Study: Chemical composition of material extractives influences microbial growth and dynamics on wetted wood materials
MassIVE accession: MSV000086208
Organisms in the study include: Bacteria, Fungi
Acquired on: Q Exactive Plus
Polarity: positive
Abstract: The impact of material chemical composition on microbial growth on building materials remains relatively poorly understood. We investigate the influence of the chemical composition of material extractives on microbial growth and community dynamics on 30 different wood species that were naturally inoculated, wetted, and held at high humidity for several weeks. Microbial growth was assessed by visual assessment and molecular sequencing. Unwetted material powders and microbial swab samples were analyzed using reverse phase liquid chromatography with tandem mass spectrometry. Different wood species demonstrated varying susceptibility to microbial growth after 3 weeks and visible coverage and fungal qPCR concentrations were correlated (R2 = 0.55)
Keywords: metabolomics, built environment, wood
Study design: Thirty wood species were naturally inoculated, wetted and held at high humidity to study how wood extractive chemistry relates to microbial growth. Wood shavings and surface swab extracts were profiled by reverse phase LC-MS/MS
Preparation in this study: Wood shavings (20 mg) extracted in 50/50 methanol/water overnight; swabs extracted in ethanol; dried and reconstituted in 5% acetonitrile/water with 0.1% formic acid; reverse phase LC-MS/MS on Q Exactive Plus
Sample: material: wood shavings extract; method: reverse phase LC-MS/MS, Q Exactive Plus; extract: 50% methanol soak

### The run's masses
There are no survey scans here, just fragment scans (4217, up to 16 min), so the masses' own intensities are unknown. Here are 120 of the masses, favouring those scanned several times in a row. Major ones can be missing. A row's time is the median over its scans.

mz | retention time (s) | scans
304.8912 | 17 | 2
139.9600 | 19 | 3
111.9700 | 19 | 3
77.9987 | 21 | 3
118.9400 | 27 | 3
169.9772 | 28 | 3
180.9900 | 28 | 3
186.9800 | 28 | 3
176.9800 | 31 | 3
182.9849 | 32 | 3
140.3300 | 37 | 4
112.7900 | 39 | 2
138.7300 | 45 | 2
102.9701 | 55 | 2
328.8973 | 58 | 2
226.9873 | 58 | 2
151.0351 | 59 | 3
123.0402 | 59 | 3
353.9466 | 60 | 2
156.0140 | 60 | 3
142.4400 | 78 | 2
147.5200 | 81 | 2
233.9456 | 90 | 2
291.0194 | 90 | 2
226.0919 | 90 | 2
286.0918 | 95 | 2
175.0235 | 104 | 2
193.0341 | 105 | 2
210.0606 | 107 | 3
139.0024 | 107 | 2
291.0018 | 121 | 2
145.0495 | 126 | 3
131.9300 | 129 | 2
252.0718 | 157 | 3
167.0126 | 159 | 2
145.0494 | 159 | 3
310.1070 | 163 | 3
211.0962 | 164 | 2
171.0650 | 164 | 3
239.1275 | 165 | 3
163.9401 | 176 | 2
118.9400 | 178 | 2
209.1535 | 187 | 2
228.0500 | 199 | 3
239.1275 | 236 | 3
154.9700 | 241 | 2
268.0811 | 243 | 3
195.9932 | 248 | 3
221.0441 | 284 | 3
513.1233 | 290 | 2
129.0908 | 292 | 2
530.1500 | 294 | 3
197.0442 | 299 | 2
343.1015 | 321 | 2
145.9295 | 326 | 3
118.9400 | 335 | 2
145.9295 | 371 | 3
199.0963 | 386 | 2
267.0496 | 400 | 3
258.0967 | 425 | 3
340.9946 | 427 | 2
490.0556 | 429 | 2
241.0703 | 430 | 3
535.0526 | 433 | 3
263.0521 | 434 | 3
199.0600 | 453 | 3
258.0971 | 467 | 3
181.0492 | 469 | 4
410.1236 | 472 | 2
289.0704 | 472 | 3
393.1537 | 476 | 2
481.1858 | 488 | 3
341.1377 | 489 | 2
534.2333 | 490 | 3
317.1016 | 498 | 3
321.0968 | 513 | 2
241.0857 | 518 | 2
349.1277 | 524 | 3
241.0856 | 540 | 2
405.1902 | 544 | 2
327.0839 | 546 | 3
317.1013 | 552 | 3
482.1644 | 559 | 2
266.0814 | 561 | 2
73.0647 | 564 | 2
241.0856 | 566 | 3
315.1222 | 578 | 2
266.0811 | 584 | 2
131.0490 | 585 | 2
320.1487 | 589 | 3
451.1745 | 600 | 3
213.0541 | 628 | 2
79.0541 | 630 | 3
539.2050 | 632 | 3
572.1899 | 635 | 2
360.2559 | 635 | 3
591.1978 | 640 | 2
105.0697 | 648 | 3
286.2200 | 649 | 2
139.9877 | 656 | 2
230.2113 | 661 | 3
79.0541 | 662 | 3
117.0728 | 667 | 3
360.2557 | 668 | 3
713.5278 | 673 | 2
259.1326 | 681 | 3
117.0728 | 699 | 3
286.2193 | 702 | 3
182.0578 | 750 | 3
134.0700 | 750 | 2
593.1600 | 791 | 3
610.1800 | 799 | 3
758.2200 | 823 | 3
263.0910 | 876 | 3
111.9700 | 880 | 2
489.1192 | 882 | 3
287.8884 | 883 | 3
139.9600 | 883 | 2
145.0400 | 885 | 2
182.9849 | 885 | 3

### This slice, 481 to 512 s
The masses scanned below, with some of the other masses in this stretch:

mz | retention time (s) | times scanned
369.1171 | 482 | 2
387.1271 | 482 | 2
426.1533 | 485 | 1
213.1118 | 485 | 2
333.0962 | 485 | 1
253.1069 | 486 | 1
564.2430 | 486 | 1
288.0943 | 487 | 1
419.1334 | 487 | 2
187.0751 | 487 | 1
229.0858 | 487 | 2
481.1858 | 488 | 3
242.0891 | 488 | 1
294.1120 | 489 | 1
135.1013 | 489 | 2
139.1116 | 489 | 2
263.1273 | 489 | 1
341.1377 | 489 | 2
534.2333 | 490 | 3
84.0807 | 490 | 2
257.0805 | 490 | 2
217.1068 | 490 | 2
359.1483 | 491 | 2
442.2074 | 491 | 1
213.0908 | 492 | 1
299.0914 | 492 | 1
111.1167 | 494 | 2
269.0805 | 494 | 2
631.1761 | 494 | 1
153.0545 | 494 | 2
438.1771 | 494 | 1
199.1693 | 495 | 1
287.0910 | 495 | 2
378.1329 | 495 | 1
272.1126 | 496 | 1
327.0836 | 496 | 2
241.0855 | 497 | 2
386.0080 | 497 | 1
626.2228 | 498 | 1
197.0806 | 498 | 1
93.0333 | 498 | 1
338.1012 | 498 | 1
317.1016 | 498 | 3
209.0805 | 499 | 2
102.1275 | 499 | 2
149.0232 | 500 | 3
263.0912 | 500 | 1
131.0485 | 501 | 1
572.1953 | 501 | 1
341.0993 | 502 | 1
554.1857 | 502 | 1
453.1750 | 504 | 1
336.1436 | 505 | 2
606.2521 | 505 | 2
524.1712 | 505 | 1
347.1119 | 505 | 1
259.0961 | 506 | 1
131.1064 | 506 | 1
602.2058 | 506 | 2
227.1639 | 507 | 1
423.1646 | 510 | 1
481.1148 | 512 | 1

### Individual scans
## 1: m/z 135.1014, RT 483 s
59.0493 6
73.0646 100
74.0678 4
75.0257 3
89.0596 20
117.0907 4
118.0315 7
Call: [M+H]+ of C6H14O3, probably 2-(2-Ethoxyethoxy)ethanol, CCOCCOCCO. Class: Organooxygen compounds.
Peak assignments: 89.0596 C4H9O2+; 73.0646 C4H9O+; 59.0493 C3H7O+
Candidates for C6H14O3 [M+H]+, with the chance of each: 2-(2-Ethoxyethoxy)ethanol, CCOCCOCCO 80%; none of these 20%

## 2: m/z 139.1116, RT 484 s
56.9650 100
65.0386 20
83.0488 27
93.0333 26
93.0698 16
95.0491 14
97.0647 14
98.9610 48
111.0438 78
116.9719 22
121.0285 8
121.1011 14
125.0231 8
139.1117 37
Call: Composition C9H15O+; not identified further. May be an in-source fragment. Much of the strong signal is not assigned to this ion.

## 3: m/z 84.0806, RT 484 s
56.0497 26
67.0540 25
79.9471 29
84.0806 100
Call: Ion C5H10N+, likely [M+H]+ of C5H9N; structure open.
Peak assignments: 84.0806 C5H10N+ precursor; 67.0540 C5H7+; 56.0497 C3H6N+
Candidates for C5H9N [M+H]+, with the chance of each: 5-methyl-2-azabicyclo[2.1.0]pentane, CC1C2CNC12 26%; 1,2,3,6-Tetrahydropyridine, C1=CCNCC1 14%; 2-methyl-3-methylideneazetidine, C=C1CNC1C 5%; none of these 55%

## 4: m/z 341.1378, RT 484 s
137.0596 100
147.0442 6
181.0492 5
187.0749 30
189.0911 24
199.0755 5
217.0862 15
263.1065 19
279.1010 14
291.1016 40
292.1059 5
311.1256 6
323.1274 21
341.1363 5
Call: [M+H-H2O]+ of C20H22O6; best candidate, uncertain: pinoresinol, COc1cc(C2OCC3C(c4ccc(O)c(OC)c4)OCC23)ccc1O.
Peak assignments: 341.1363 C20H21O5+ precursor; 323.1274 C20H19O4+; 311.1256 C19H19O4+; 291.1016 C19H15O3+; 279.1010 C18H15O3+; 263.1065 C18H15O2+; 217.0862 C13H13O3+; 199.0755 C13H11O2+; 189.0911 C12H13O2+; 187.0749 C12H11O2+; 181.0492 C9H9O4+; 147.0442 C9H7O2+; 137.0596 C8H9O2+
Candidates for C20H22O6 [M+H-H2O]+, with the chance of each: pinoresinol, COc1cc(C2OCC3C(c4ccc(O)c(OC)c4)OCC23)ccc1O 69%; COc1cc(C2c3cc(O)c(OC)cc3CC3C(O)OCC23)ccc1O 8%; COc1cc(C2c3cc(O)c(OC)cc3C(O)C3COCC23)ccc1O 7%; none of these 16%

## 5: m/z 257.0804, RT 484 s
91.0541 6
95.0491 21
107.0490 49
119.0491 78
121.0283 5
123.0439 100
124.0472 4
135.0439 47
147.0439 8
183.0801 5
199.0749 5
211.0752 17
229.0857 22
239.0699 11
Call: Ion C15H13O4+, likely [M+H]+ of C15H12O4; structure open.
Peak assignments: 239.0699 C15H11O3+; 229.0857 C14H13O3+; 211.0752 C14H11O2+; 199.0749 C13H11O2+; 183.0801 C13H11O+; 147.0439 C9H7O2+; 135.0439 C8H7O2+; 123.0439 C7H7O2+; 121.0283 C7H5O2+; 119.0491 C8H7O+; 107.0490 C7H7O+; 95.0491 C6H7O+; 91.0541 C7H7+

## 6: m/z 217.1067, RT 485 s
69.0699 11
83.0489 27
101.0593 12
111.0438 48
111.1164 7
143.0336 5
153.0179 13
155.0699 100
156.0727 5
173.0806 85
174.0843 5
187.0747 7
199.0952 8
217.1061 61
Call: [M+H]+ of C10H16O5; best candidate, uncertain: Lactone G (AA-DEG), O=C1CCCCC(=O)OCCOCCO1.
Peak assignments: 217.1061 C10H17O5+ precursor; 199.0952 C10H15O4+; 173.0806 C8H13O4+; 155.0699 C8H11O3+; 143.0336 C6H7O4+; 111.1164 C8H15+; 111.0438 C6H7O2+; 101.0593 C5H9O2+; 83.0489 C5H7O+; 69.0699 C5H9+
Candidates, with the chance of each: Lactone G (AA-DEG), O=C1CCCCC(=O)OCCOCCO1 as [M+H]+ 66%; bis(2-hydroxyethyl) hexanedioate, O=C(CCCCC(=O)OCCO)OCCO as [M+H-H2O]+ 7%; 6-[2-(2-hydroxyethoxy)ethoxy]-6-oxohexanoic acid, O=C(O)CCCCC(=O)OCCOCCO as [M+H-H2O]+ 6%; none of these 21%

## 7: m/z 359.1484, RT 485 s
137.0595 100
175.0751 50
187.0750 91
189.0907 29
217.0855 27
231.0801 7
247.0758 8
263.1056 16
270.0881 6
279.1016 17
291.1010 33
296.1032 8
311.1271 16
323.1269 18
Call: Comes out with scan 4, and together they fit one molecule, C20H22O6, as [M+H-H2O]+ there and [M+H]+ here. [M+H]+ of C20H22O6; best candidate, uncertain: pinoresinol, COc1cc(C2OCC3C(c4ccc(O)c(OC)c4)OCC23)ccc1O.
Peak assignments: 323.1269 C20H19O4+; 311.1271 C19H19O4+; 291.1010 C19H15O3+; 279.1016 C18H15O3+; 263.1056 C18H15O2+; 247.0758 C17H11O2+; 231.0801 C17H11O+; 217.0855 C13H13O3+; 189.0907 C12H13O2+; 187.0750 C12H11O2+; 175.0751 C11H11O2+; 137.0595 C8H9O2+
Candidates for C20H22O6 [M+H]+, with the chance of each: pinoresinol, COc1cc(C2OCC3C(c4ccc(O)c(OC)c4)OCC23)ccc1O 59%; COc1ccc(C2OCC3C(c4ccc(O)c(OC)c4)OCC23)cc1O 7%; COc1ccc(C2OCC3C(c4ccc(OC)c(O)c4)OCC23)cc1O 5%; COc1cc(C2c3cc(O)c(OC)cc3CC3C(O)OCC23)ccc1O 3%; none of these 26%

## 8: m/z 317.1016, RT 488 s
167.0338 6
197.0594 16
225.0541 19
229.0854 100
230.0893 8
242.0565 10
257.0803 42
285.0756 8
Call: Ion C17H17O6+, likely [M+H]+ of C17H16O6; structure open.
Peak assignments: 285.0756 C16H13O5+; 257.0803 C15H13O4+; 229.0854 C14H13O3+; 225.0541 C14H9O3+; 197.0594 C13H9O2+; 167.0338 C8H7O4+

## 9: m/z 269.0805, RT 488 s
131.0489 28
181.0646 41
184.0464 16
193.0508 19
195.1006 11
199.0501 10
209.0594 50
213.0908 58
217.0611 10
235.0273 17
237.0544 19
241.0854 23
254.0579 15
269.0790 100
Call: Ion C16H13O4+, likely [M+H]+ of C16H12O4; structure open.
Peak assignments: 269.0790 C16H13O4+ precursor; 241.0854 C15H13O3+; 237.0544 C15H9O3+; 213.0908 C14H13O2+; 209.0594 C14H9O2+; 193.0508 C10H9O4+; 181.0646 C13H9O+; 131.0489 C9H7O+

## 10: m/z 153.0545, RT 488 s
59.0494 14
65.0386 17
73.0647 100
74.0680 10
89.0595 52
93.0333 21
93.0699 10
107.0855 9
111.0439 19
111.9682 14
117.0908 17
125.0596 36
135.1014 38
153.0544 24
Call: Composition C8H9O3+; not identified further.

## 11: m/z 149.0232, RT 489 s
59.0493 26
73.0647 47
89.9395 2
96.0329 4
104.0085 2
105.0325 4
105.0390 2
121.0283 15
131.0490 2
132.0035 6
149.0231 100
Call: Tentative composition C8H5O3+. A better scan would help confirm this.

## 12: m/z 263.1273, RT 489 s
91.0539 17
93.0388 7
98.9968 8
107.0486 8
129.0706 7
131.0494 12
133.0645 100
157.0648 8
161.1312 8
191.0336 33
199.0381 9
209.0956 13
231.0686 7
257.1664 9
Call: Composition C15H19O4+; not identified further.
Peak assignments: 209.0956 C15H13O+; 191.0336 C10H7O4+; 161.1312 C12H17+; 157.0648 C11H9O+; 133.0645 C9H9O+; 131.0494 C9H7O+; 129.0706 C10H9+; 107.0486 C7H7O+; 91.0539 C7H7+

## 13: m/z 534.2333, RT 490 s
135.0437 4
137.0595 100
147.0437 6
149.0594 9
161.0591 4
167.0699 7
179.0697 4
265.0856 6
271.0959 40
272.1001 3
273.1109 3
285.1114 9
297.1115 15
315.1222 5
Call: Ion C27H36NO10+, likely [M+NH4]+ of C27H32O10; structure open. Class: Dibenzylbutane lignans.
Peak assignments: 315.1222 C18H19O5+; 297.1115 C18H17O4+; 285.1114 C17H17O4+; 271.0959 C16H15O4+; 265.0856 C17H13O3+; 167.0699 C9H11O3+; 161.0591 C10H9O2+; 149.0594 C9H9O2+; 147.0437 C9H7O2+; 137.0595 C8H9O2+
Candidates for C27H32O10 [M+NH4]+, with the chance of each: COc1cc(C(O)C(CO)Oc2ccc(C(O)C(CO)c3ccc(O)c(OC)c3)cc2OC)ccc1O 44%; COc1cc(C(O)C(CO)Oc2ccc(C(O)C(CO)Oc3ccccc3OC)cc2OC)ccc1O 6%; none of these 50%

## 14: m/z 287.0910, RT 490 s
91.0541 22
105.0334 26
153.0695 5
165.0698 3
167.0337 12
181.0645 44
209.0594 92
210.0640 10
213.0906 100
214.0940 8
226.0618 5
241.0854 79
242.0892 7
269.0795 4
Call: [M+H]+ of C16H14O5; a weak lead is 7-Hydroxy-6-methoxydihydroflavonol, COc1cc2c(cc1O)OC(c1ccccc1)C(O)C2=O or something close to it.
Peak assignments: 269.0795 C16H13O4+; 241.0854 C15H13O3+; 213.0906 C14H13O2+; 209.0594 C14H9O2+; 181.0645 C13H9O+; 167.0337 C8H7O4+; 153.0695 C12H9+; 105.0334 C7H5O+; 91.0541 C7H7+

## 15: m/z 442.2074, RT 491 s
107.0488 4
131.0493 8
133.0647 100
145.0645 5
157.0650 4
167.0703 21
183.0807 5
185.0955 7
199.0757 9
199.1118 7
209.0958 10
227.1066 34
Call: Tentative composition C21H32NO9+. Another ion of the same compound would help confirm this.
Peak assignments: 227.1066 C15H15O2+; 209.0958 C15H13O+; 199.1118 C14H15O+; 199.0757 C13H11O2+; 185.0955 C13H13O+; 183.0807 C13H11O+; 167.0703 C9H11O3+; 157.0650 C11H9O+; 145.0645 C10H9O+; 133.0647 C9H9O+; 131.0493 C9H7O+; 107.0488 C7H7O+

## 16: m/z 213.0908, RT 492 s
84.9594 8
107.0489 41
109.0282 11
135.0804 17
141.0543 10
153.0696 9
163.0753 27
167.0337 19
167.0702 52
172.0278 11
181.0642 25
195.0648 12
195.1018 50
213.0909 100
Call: Composition C14H13O2+; not identified further. May be an in-source fragment.

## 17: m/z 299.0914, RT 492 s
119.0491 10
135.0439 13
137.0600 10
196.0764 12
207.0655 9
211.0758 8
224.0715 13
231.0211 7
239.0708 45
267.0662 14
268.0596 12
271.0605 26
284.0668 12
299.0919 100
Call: Tentative composition C17H15O5+.
Peak assignments: 299.0919 C17H15O5+ precursor; 271.0605 C15H11O5+; 267.0662 C16H11O4+; 239.0708 C15H11O3+; 211.0758 C14H11O2+; 207.0655 C11H11O4+; 137.0600 C8H9O2+; 135.0439 C8H7O2+; 119.0491 C8H7O+

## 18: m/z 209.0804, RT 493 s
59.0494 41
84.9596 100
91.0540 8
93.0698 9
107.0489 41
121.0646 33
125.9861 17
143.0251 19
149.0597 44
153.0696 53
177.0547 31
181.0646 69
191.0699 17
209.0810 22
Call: Composition C11H13O4+; not identified further.

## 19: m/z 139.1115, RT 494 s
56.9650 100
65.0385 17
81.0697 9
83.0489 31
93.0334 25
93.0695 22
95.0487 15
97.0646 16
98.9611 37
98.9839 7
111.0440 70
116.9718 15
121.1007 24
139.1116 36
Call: Composition C9H15O+; not identified further. May be an in-source fragment. Much of the strong signal is not assigned to this ion.

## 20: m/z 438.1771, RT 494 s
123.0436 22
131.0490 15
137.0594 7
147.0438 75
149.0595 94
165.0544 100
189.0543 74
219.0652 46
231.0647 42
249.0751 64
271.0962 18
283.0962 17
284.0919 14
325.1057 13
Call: Tentative composition C21H28NO9+.
Peak assignments: 325.1057 C19H17O5+; 271.0962 C16H15O4+; 249.0751 C13H13O5+; 231.0647 C13H11O4+; 219.0652 C12H11O4+; 189.0543 C11H9O3+; 165.0544 C9H9O3+; 149.0595 C9H9O2+; 147.0438 C9H7O2+; 137.0594 C8H9O2+; 131.0490 C9H7O+; 123.0436 C7H7O2+

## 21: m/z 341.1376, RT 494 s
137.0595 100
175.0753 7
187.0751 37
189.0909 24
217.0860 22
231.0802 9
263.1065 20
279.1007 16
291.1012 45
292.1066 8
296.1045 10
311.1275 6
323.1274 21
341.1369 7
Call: [M+H-H2O]+ of C20H22O6, probably pinoresinol, COc1cc(C2OCC3C(c4ccc(O)c(OC)c4)OCC23)ccc1O.
Peak assignments: 341.1369 C20H21O5+ precursor; 323.1274 C20H19O4+; 311.1275 C19H19O4+; 291.1012 C19H15O3+; 279.1007 C18H15O3+; 263.1065 C18H15O2+; 231.0802 C17H11O+; 217.0860 C13H13O3+; 189.0909 C12H13O2+; 187.0751 C12H11O2+; 175.0753 C11H11O2+; 137.0595 C8H9O2+
Candidates for C20H22O6 [M+H-H2O]+, with the chance of each: pinoresinol, COc1cc(C2OCC3C(c4ccc(O)c(OC)c4)OCC23)ccc1O 72%; COc1cc(C2c3cc(O)c(OC)cc3CC3C(O)OCC23)ccc1O 8%; COc1cc(C2c3cc(O)c(OC)cc3C(O)C3COCC23)ccc1O 7%; none of these 13%

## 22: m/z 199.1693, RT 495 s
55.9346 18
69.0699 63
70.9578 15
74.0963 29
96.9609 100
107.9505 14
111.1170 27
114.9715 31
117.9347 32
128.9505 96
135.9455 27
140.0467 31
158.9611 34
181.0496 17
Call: Ion C12H23O2+, likely [M+H]+ of C12H22O2; structure open. Much of the strong signal is not assigned to this ion.

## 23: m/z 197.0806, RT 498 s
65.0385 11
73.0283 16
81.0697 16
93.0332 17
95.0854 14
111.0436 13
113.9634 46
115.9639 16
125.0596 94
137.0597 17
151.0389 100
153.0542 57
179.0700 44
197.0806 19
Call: [M+H]+ of C10H12O4; best candidate, uncertain: beta-Hydroxypropiovanillone, COc1cc(C(=O)CCO)ccc1O.
Peak assignments: 197.0806 C10H13O4+ precursor; 179.0700 C10H11O3+; 153.0542 C8H9O3+; 151.0389 C8H7O3+; 137.0597 C8H9O2+; 125.0596 C7H9O2+; 111.0436 C6H7O2+; 95.0854 C7H11+; 93.0332 C6H5O+; 81.0697 C6H9+; 73.0283 C3H5O2+; 65.0385 C5H5+
Candidates for C10H12O4 [M+H]+, with the chance of each: beta-Hydroxypropiovanillone, COc1cc(C(=O)CCO)ccc1O 63%; 2,4'-dihydroxy-3'-methoxypropiophenone, COc1cc(C(=O)C(C)O)ccc1O 3%; none of these 34%

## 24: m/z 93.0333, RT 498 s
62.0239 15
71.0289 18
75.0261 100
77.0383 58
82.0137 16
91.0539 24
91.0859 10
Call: Tentative composition C6H5O+. Another ion of the same compound would help confirm this.

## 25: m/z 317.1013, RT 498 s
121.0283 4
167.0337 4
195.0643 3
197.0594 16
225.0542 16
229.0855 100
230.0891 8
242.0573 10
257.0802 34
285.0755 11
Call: Ion C17H17O6+, likely [M+H]+ of C17H16O6; structure open.
Peak assignments: 285.0755 C16H13O5+; 257.0802 C15H13O4+; 229.0855 C14H13O3+; 225.0542 C14H9O3+; 197.0594 C13H9O2+; 121.0283 C7H5O2+

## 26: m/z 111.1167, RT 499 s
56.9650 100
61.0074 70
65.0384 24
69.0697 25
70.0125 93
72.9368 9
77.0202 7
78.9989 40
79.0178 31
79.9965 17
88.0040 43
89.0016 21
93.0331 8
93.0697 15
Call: Tentative composition C8H15+. The call may need more than this one scan. Much of the strong signal is not assigned to this ion.

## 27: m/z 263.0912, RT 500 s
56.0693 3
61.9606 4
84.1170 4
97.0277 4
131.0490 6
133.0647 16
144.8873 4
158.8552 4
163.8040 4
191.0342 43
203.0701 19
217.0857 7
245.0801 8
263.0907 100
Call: Ion C14H15O5+, likely [M+H]+ of C14H14O5; structure open.
Peak assignments: 263.0907 C14H15O5+ precursor; 245.0801 C14H13O4+; 217.0857 C13H13O3+; 203.0701 C12H11O3+; 191.0342 C10H7O4+; 133.0647 C9H9O+; 131.0490 C9H7O+; 97.0277 C5H5O2+
Candidates for C14H14O5 [M+H]+, with the chance of each: Khellactone, CC1(C)Oc2ccc3ccc(=O)oc3c2C(O)C1O 26%; Rutaretin, CC(C)(O)C1Cc2cc3ccc(=O)oc3c(O)c2O1 11%; CC1(C)Oc2ccc3c(=O)ccoc3c2C(O)C1O 9%; Smyrindiol, CC(C)(O)C1Oc2cc3oc(=O)ccc3cc2C1O 5%; CC1(C)Oc2cc3oc(=O)ccc3cc2C(O)C1O 3%; none of these 46%

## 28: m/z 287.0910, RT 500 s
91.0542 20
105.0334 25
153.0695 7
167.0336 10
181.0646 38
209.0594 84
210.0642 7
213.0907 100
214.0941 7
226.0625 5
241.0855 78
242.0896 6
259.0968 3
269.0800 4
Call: [M+H]+ of C16H14O5; a weak lead is 7-Hydroxy-6-methoxydihydroflavonol, COc1cc2c(cc1O)OC(c1ccccc1)C(O)C2=O or something close to it.
Peak assignments: 269.0800 C16H13O4+; 241.0855 C15H13O3+; 213.0907 C14H13O2+; 209.0594 C14H9O2+; 181.0646 C13H9O+; 167.0336 C8H7O4+; 153.0695 C12H9+; 105.0334 C7H5O+; 91.0542 C7H7+

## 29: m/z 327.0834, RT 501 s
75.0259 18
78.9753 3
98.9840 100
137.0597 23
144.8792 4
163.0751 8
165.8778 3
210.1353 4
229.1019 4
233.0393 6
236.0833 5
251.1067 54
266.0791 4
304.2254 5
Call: Ion C16H16NaO6+, likely [M+Na]+ of C16H16O6; structure open. Another ion of the same compound would help confirm this.
Peak assignments: 233.0393 C10H10NaO5+; 163.0751 C10H11O2+; 137.0597 C8H9O2+

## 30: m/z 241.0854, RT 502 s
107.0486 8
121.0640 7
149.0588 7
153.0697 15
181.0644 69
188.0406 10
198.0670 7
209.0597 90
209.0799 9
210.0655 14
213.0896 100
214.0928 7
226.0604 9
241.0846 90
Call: Ion C15H13O3+, likely [M+H]+ of C15H12O3; structure open.
Peak assignments: 241.0846 C15H13O3+ precursor; 213.0896 C14H13O2+; 209.0597 C14H9O2+; 181.0644 C13H9O+; 153.0697 C12H9+; 149.0588 C9H9O2+; 121.0640 C8H9O+; 107.0486 C7H7O+

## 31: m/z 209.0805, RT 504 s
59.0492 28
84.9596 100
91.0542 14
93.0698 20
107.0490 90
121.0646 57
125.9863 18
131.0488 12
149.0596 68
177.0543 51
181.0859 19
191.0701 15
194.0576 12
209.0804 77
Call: Composition C11H13O4+; not identified further.
Peak assignments: 209.0804 C11H13O4+ precursor; 191.0701 C11H11O3+; 181.0859 C10H13O3+; 177.0543 C10H9O3+; 149.0596 C9H9O2+; 131.0488 C9H7O+; 121.0646 C8H9O+; 107.0490 C7H7O+; 93.0698 C7H9+; 91.0542 C7H7+; 59.0492 C3H7O+
Candidates for C11H12O4 [M+H]+, with the chance of each: Sinapaldehyde, COc1cc(C=CC=O)cc(OC)c1O 19%; Methyl ferulate, COC(=O)C=Cc1ccc(O)c(OC)c1 6%; none of these 75%

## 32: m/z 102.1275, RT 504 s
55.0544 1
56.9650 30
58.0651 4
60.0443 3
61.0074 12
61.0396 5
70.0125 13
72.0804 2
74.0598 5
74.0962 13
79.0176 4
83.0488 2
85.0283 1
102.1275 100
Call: Composition C6H16N+; not identified further.

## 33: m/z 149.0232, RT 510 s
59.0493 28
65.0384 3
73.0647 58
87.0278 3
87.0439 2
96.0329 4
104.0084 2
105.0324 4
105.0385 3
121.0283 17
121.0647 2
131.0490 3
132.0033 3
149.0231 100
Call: Tentative composition C8H5O3+. A better scan would help confirm this.

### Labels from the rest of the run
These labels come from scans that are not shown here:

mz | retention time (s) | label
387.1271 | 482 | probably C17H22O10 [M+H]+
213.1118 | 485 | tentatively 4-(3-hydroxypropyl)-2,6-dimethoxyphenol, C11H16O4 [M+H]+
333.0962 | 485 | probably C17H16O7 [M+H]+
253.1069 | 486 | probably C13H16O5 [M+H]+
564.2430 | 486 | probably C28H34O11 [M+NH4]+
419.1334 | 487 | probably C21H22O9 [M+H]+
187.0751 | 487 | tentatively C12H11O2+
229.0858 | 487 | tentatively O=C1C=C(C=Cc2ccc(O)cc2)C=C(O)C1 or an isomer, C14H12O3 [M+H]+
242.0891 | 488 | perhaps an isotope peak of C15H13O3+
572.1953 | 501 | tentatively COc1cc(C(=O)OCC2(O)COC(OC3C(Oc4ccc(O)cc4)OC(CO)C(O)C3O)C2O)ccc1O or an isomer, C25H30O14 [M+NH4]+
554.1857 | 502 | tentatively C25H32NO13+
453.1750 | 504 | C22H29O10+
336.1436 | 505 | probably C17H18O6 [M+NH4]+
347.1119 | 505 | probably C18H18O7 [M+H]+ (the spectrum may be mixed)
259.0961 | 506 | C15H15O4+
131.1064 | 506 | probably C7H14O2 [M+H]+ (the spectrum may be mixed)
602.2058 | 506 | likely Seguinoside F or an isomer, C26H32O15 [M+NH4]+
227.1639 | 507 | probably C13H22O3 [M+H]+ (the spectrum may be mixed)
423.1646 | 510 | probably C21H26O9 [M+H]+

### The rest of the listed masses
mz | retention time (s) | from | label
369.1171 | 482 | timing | probably [M+H-H2O]+ of the molecule that gives 387.1271 (C17H22O10)
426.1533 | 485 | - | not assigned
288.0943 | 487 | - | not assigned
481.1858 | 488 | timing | probably [M+H-2H2O]+ of the molecule that gives 534.2333 (C27H32O10)
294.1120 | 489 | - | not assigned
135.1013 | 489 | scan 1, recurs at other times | likely 2-(2-Ethoxyethoxy)ethanol, C6H14O3 [M+H]+, usually a lab contaminant (perhaps background, or a peak's tail)
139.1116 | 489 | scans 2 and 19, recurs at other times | probably C9H15O+ (the spectrum may be mixed) (perhaps background, or a peak's tail)
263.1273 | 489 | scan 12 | C15H19O4+
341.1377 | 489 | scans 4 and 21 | likely pinoresinol, C20H22O6 [M+H-H2O]+
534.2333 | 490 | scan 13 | probably C27H32O10 [M+NH4]+
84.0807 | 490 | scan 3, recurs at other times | probably C5H9N [M+H]+ (perhaps background, or a peak's tail)
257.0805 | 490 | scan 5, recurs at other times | probably C15H12O4 [M+H]+ (perhaps background, or a peak's tail)
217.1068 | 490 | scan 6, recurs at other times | tentatively Lactone G (AA-DEG), C10H16O5 [M+H]+, usually a lab contaminant (perhaps background, or a peak's tail)
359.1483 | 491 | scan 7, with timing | probably [M+H]+ of the molecule that gives 341.1377 (likely pinoresinol)
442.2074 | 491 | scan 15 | tentatively C21H32NO9+
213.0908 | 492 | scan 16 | probably C14H13O2+
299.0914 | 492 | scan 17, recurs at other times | tentatively C17H15O5+ (perhaps background, or a peak's tail)
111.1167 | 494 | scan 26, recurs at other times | tentatively C8H15+ (the spectrum may be mixed) (perhaps background, or a peak's tail)
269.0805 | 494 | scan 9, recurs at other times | probably C16H12O4 [M+H]+ (perhaps background, or a peak's tail)
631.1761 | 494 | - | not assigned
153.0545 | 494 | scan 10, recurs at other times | probably C8H9O3+ (perhaps background, or a peak's tail)
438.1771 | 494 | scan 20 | tentatively C21H28NO9+
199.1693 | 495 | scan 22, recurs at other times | probably C12H22O2 [M+H]+ (the spectrum may be mixed) (perhaps background, or a peak's tail)
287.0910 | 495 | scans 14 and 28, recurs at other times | tentatively 7-Hydroxy-6-methoxydihydroflavonol or an isomer, C16H14O5 [M+H]+ (perhaps background, or a peak's tail)
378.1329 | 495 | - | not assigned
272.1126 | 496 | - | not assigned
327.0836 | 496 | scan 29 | probably C16H16O6 [M+Na]+
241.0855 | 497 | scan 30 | probably C15H12O3 [M+H]+
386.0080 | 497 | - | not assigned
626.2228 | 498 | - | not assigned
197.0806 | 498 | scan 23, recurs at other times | tentatively beta-Hydroxypropiovanillone, C10H12O4 [M+H]+ (perhaps background, or a peak's tail)
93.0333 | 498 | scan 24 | tentatively C6H5O+
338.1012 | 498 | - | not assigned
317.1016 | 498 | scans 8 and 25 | probably C17H16O6 [M+H]+
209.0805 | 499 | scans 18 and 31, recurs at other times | probably C11H13O4+ (perhaps background, or a peak's tail)
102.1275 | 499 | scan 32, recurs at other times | probably C6H16N+ (perhaps background, or a peak's tail)
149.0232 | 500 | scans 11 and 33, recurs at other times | tentatively C8H5O3+ (perhaps background, or a peak's tail)
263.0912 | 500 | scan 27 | probably C14H14O5 [M+H]+
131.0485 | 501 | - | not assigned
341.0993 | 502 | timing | probably [M+Na]+ of the molecule that gives 336.1436 (C17H18O6)
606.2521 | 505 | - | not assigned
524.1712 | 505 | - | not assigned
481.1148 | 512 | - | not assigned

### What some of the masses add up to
- At 482 s, 2 masses probably come from one molecule, C17H22O10: 387.1271 [M+H]+ and 369.1171 [M+H-H2O]+.
- At 489 s, 2 masses probably come from one molecule, likely pinoresinol (C20H22O6): 341.1377 [M+H-H2O]+ and 359.1483 [M+H]+.
- At 490 s, 2 masses probably come from one molecule, C27H32O10: 534.2333 [M+NH4]+ and 481.1858 [M+H-2H2O]+.
- At 505 s, 2 masses probably come from one molecule, C17H18O6: 336.1436 [M+NH4]+ and 341.0993 [M+Na]+.